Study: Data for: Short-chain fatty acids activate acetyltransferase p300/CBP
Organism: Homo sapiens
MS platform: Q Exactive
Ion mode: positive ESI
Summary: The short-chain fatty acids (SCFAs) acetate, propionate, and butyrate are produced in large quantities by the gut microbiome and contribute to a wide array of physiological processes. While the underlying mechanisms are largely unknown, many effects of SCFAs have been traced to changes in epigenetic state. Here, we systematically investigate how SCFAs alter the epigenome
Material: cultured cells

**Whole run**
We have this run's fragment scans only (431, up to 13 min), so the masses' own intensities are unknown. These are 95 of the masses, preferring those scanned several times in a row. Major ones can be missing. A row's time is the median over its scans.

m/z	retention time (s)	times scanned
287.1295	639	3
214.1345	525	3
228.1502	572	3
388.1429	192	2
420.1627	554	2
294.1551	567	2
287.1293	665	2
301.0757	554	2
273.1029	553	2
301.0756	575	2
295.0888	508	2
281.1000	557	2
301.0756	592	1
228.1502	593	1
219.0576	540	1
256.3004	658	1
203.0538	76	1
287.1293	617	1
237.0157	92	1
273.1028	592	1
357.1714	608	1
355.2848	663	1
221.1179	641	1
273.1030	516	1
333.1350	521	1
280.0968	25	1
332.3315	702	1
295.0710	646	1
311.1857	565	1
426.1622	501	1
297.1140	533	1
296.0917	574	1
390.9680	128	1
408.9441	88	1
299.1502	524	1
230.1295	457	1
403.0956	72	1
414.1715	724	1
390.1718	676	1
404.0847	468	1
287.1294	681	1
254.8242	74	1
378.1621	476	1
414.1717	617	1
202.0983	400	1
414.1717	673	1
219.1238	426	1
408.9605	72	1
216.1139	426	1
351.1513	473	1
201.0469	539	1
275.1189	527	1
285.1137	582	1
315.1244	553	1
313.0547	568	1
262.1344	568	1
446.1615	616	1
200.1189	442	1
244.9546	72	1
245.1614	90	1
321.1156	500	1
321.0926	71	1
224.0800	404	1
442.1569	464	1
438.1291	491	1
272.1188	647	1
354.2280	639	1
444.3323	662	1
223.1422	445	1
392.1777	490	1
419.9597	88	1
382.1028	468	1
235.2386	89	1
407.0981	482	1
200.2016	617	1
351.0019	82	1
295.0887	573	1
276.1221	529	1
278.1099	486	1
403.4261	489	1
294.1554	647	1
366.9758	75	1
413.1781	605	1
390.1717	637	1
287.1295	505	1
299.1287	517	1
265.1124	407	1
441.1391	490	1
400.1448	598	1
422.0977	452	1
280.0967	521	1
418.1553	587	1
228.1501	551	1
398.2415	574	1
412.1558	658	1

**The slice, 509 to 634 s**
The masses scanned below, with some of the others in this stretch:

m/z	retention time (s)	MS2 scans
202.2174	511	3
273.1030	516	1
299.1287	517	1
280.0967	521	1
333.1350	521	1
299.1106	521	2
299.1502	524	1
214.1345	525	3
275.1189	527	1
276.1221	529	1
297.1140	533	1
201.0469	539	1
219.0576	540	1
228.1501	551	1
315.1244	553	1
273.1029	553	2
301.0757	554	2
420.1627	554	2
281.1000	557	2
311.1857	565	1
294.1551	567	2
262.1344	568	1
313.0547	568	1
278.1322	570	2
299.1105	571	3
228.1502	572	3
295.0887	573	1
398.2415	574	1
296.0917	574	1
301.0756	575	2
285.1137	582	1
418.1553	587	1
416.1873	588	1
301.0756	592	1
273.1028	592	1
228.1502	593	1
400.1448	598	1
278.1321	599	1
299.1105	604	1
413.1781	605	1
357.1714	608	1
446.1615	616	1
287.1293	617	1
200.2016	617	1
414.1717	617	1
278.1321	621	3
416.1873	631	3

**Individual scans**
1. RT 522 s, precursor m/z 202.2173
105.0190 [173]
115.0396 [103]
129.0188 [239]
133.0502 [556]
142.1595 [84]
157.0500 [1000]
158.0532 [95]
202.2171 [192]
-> Tentative composition C12H28NO+. This spectrum alone may not be enough to confirm it. Some main peaks are unassigned, so the spectrum may be mixed.

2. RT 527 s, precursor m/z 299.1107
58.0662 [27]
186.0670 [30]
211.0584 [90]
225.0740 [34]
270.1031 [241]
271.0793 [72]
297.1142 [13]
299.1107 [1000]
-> Ion formula C12H20NaO7+; adduct and structure open.

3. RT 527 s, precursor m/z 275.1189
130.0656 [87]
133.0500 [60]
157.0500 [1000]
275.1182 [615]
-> Fragments with one fitting formula: 130.0656 C9H8N+.

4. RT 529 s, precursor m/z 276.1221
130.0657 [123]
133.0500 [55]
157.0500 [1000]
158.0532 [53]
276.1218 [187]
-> Tentative composition C13H19NNaO4+.
Assigned peaks: 130.0657: C9H8N+; 133.0500: C5H9O4+; 276.1218: precursor

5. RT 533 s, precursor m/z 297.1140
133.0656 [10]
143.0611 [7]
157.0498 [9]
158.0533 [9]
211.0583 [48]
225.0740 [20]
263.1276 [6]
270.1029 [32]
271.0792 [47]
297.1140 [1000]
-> Losses from the precursor: HCN to 270.1029, H2S to 263.1276. Fragments with one fitting formula: 143.0611 C9H7N2+.

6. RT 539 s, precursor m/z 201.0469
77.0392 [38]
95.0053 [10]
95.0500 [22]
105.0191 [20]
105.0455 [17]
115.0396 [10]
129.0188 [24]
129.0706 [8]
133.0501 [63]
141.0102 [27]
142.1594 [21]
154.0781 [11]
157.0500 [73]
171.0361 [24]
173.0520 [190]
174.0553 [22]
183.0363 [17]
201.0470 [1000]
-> Tentative composition C12H10OP+. A better scan would help confirm this.

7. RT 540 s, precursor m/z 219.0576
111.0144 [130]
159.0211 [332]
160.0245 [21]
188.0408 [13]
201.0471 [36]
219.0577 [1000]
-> Tentative composition C12H12O2P+.

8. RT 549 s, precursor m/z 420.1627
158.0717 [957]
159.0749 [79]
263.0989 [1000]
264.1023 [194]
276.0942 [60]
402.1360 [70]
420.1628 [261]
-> Fragments with one fitting formula: 158.0717 C9H8N3+. Formula candidates: C20H27ClN5OS+, score 0.17.

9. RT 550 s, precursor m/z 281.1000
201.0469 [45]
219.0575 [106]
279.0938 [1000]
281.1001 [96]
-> Tentative composition C12H18NaO6+. Another ion of the same compound would help confirm this. Some main peaks are unassigned, so the spectrum may be mixed.

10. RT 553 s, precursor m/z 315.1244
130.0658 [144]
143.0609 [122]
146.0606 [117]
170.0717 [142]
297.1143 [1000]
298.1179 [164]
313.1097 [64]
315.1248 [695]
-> Ion C19H15N4O+, likely [M+H]+ of C19H14N4O; structure open.
Assigned peaks: 130.0658: C9H8N+; 143.0609: C9H7N2+; 146.0606: C9H8NO+; 170.0717: C10H8N3+; 297.1143: C19H13N4+ (H2O lost); 315.1248: precursor
Chance of each structure for C19H14N4O [M+H]+: O=C(NNc1ccc2ccccc2n1)c1ccc2ccccc2n1 (in silico), p=16%; something else, p=84%

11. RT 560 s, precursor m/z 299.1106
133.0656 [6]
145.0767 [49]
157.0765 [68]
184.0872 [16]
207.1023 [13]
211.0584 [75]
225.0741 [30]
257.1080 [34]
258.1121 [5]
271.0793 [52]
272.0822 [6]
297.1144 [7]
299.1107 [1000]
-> Likely Triethyl citrate, CCOC(=O)CC(O)(CC(=O)OCC)C(=O)OCC (C12H20O7, [M+Na]+).
Assigned peaks: 133.0656: C9H9O+; 207.1023: C12H15O3+; 211.0584: C8H12NaO5+ (C4H8O2 lost); 225.0741: C9H14NaO5+ (C3H6O2 lost); 271.0793: C10H16NaO7+ (C2H4 lost); 299.1107: precursor
Chance of each structure for C12H20O7 [M+Na]+: Triethyl citrate, CCOC(=O)CC(O)(CC(=O)OCC)C(=O)OCC, p=84%; something else, p=16%

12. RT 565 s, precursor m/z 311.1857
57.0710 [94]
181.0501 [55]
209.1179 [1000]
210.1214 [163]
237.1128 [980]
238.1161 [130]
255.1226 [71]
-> Ion C17H27O5+, likely [M+H]+ of C17H26O5; structure open.
Assigned peaks: 57.0710: C4H9+; 181.0501: C9H9O4+; 209.1179: C12H17O3+; 237.1128: C13H17O4+ (C4H10O lost)

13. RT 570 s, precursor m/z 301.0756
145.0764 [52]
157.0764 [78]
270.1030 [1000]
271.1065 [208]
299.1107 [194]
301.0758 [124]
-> Tentative composition C18H15NaOP+. Another ion of the same compound would help confirm this.

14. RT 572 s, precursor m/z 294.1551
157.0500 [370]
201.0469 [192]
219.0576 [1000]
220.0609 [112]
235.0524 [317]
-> Ion formula C12H24NO7+; adduct and structure open. Some main peaks are unassigned, so the spectrum may be mixed.

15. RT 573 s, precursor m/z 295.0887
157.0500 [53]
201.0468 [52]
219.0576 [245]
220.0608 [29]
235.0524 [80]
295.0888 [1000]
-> Likely O=P(Oc1ccccc1)(c1ccccc1)c1ccccc1 (C18H15O2P, [M+H]+).
Assigned peaks: 219.0576: C12H12O2P+ (C6H4 lost); 295.0888: precursor
Chance of each structure for C18H15O2P [M+H]+: O=P(Oc1ccccc1)(c1ccccc1)c1ccccc1, p=74%; something else, p=26%

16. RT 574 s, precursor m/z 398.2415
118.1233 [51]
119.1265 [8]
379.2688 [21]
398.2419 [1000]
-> [M+Na]+ of C21H33N3O3; best candidate, uncertain: CC(C)(C)C(=O)Nc1cc(NC(=O)C(C)(C)C)cc(NC(=O)C(C)(C)C)c1. Another ion of the same compound would help confirm this.
Assigned peaks: 118.1233: C6H16NO+; 398.2419: precursor

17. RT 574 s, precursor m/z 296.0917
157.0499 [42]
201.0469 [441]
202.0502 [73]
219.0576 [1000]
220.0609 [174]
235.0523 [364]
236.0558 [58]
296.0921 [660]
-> [M+H]+ of C18H15O2P; best candidate, uncertain: O=P(Oc1ccccc1)(c1ccccc1)c1ccccc1. The selected precursor is its M+1 isotope peak.

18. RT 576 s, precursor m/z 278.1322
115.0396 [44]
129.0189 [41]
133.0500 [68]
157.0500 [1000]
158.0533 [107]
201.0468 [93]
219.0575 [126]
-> Likely Triethyl citrate, CCOC(=O)CC(O)(CC(=O)OCC)C(=O)OCC (C12H20O7, [M+H]+). The selected precursor is its M+1 isotope peak.

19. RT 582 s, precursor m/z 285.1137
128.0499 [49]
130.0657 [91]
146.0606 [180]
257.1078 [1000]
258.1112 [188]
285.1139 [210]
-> Tentative composition C18H13N4+.

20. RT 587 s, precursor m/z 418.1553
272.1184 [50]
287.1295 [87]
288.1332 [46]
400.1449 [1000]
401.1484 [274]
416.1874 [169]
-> Losses from the precursor: H2O to 400.1449.

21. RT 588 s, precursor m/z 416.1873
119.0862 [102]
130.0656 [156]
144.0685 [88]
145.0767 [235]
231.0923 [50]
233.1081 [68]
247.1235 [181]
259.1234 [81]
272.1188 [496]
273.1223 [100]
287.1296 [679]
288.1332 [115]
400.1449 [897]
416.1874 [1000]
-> Fragments with one fitting formula: 145.0767 C9H9N2+, 130.0656 C9H8N+, 119.0862 C9H11+. Commonly read as 130.0656 (indole methylene), though other structures fit.

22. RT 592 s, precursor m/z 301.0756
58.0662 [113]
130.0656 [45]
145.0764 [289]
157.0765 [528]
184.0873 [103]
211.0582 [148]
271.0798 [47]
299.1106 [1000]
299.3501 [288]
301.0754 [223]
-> Tentative composition C18H15NaOP+. Another ion of the same compound would help confirm this. Some main peaks are unassigned, so the spectrum may be mixed.

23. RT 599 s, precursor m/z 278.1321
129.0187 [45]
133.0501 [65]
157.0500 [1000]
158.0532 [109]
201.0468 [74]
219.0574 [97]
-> Likely Triethyl citrate, CCOC(=O)CC(O)(CC(=O)OCC)C(=O)OCC (C12H20O7, [M+H]+). The selected precursor is its M+1 isotope peak.

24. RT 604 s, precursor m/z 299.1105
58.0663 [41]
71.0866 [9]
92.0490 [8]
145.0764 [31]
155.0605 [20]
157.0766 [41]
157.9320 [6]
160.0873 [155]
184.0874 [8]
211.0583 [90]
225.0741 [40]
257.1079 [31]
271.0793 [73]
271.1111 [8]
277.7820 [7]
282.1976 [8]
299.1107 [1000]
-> Likely Triethyl citrate, CCOC(=O)CC(O)(CC(=O)OCC)C(=O)OCC (C12H20O7, [M+Na]+). Likely class: Carboxylic acids and derivatives.
Assigned peaks: 71.0866: C5H11+; 211.0583: C8H12NaO5+ (C4H8O2 lost); 225.0741: C9H14NaO5+ (C3H6O2 lost); 271.0793: C10H16NaO7+ (C2H4 lost); 299.1107: precursor
Chance of each structure for C12H20O7 [M+Na]+: Triethyl citrate, CCOC(=O)CC(O)(CC(=O)OCC)C(=O)OCC, p=78%; something else, p=22%

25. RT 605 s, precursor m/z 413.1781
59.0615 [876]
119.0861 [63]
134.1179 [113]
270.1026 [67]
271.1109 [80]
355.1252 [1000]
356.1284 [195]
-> Fragments with one fitting formula: 134.1179 C6H16NO2+, 119.0861 C9H11+.

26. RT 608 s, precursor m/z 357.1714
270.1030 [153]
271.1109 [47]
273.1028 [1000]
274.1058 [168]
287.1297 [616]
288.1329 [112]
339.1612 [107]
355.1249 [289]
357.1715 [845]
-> Losses from the precursor: H2O to 339.1612. Formula candidates: C22H21N4O+, score 0.72. If right, neutral C22H20N4O, [M+H]+. If C22H21N4O+: assigned ions: 339.1612 C22H19N4+, 287.1297 C18H15N4+, 273.1028 C18H13N2O+, 270.1030 C18H12N3+.

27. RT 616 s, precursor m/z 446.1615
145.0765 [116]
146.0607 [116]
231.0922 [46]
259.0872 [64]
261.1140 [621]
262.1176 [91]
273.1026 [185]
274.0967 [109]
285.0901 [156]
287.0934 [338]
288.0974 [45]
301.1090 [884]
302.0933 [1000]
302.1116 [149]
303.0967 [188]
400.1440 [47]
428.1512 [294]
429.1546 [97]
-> Losses from the precursor: H2O to 428.1512. Fragments with one fitting formula: 145.0765 C9H9N2+. Formula candidates: C19H24N7O4S+, score 0.08.

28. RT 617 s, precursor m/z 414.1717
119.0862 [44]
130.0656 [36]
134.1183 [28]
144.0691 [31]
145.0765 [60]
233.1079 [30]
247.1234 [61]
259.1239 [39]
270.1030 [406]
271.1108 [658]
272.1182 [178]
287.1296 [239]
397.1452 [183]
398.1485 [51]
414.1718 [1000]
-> Losses from the precursor: NH3 to 397.1452. Fragments with one fitting formula: 145.0765 C9H9N2+, 130.0656 C9H8N+, 119.0862 C9H11+. Formula candidates: C24H26ClN3Na+, score 0.21.

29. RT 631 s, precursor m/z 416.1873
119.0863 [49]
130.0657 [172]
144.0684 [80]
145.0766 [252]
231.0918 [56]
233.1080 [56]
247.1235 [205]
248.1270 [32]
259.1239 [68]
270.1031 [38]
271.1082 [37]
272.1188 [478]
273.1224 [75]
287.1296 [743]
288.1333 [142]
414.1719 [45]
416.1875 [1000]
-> Fragments with one fitting formula: 145.0766 C9H9N2+, 130.0657 C9H8N+, 119.0863 C9H11+. Commonly read as 130.0657 (indole methylene), though other structures fit.

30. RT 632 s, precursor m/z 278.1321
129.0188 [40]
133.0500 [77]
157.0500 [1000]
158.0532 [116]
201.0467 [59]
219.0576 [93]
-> Likely Triethyl citrate, CCOC(=O)CC(O)(CC(=O)OCC)C(=O)OCC (C12H20O7, [M+H]+). The selected precursor is its M+1 isotope peak.

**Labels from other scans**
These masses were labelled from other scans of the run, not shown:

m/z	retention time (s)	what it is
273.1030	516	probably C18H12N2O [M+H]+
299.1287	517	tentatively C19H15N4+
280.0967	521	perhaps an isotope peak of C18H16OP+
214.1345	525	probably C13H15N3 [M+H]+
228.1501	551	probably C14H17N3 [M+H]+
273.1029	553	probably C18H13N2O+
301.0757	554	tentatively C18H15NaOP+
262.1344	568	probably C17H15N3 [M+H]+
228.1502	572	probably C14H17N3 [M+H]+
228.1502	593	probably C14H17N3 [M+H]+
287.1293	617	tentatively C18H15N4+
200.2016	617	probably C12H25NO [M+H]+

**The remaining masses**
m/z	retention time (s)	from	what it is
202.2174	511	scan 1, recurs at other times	tentatively C12H28NO+ (the spectrum may be mixed) (perhaps background, or a peak's tail)
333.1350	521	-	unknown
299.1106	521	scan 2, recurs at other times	probably C12H20NaO7+ (perhaps background, or a peak's tail)
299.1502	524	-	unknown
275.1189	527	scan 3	unknown
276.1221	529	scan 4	tentatively C13H19NNaO4+
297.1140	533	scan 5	unknown
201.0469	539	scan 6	tentatively C12H10OP+
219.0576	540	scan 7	tentatively C12H12O2P+
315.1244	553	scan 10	probably C19H14N4O [M+H]+
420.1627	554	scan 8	unknown
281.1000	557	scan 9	tentatively C12H18NaO6+ (the spectrum may be mixed)
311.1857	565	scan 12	probably C17H26O5 [M+H]+
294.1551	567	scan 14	probably C12H24NO7+ (the spectrum may be mixed)
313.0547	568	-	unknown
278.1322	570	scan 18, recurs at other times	perhaps an isotope peak of C12H21O7+ (perhaps background, or a peak's tail)
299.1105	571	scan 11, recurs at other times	likely Triethyl citrate, C12H20O7 [M+Na]+, usually a lab contaminant (perhaps background, or a peak's tail)
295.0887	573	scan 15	likely O=P(Oc1ccccc1)(c1ccccc1)c1ccccc1, C18H15O2P [M+H]+, usually a lab contaminant
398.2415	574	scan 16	tentatively CC(C)(C)C(=O)Nc1cc(NC(=O)C(C)(C)C)cc(NC(=O)C(C)(C)C)c1, C21H33N3O3 [M+Na]+, usually a lab contaminant
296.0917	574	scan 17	perhaps an isotope peak of C18H16O2P+
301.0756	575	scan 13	tentatively C18H15NaOP+
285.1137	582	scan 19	tentatively C18H13N4+
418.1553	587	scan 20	unknown
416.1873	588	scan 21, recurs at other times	unknown (perhaps background, or a peak's tail)
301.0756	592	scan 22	tentatively C18H15NaOP+ (the spectrum may be mixed)
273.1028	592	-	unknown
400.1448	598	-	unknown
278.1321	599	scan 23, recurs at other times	perhaps an isotope peak of C12H21O7+ (perhaps background, or a peak's tail)
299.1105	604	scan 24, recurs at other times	likely Triethyl citrate, C12H20O7 [M+Na]+, usually a lab contaminant (perhaps background, or a peak's tail)
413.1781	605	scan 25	unknown
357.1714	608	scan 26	unknown
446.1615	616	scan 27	unknown
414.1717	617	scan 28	unknown
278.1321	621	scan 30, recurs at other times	perhaps an isotope peak of C12H21O7+ (perhaps background, or a peak's tail)
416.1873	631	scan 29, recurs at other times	unknown (perhaps background, or a peak's tail)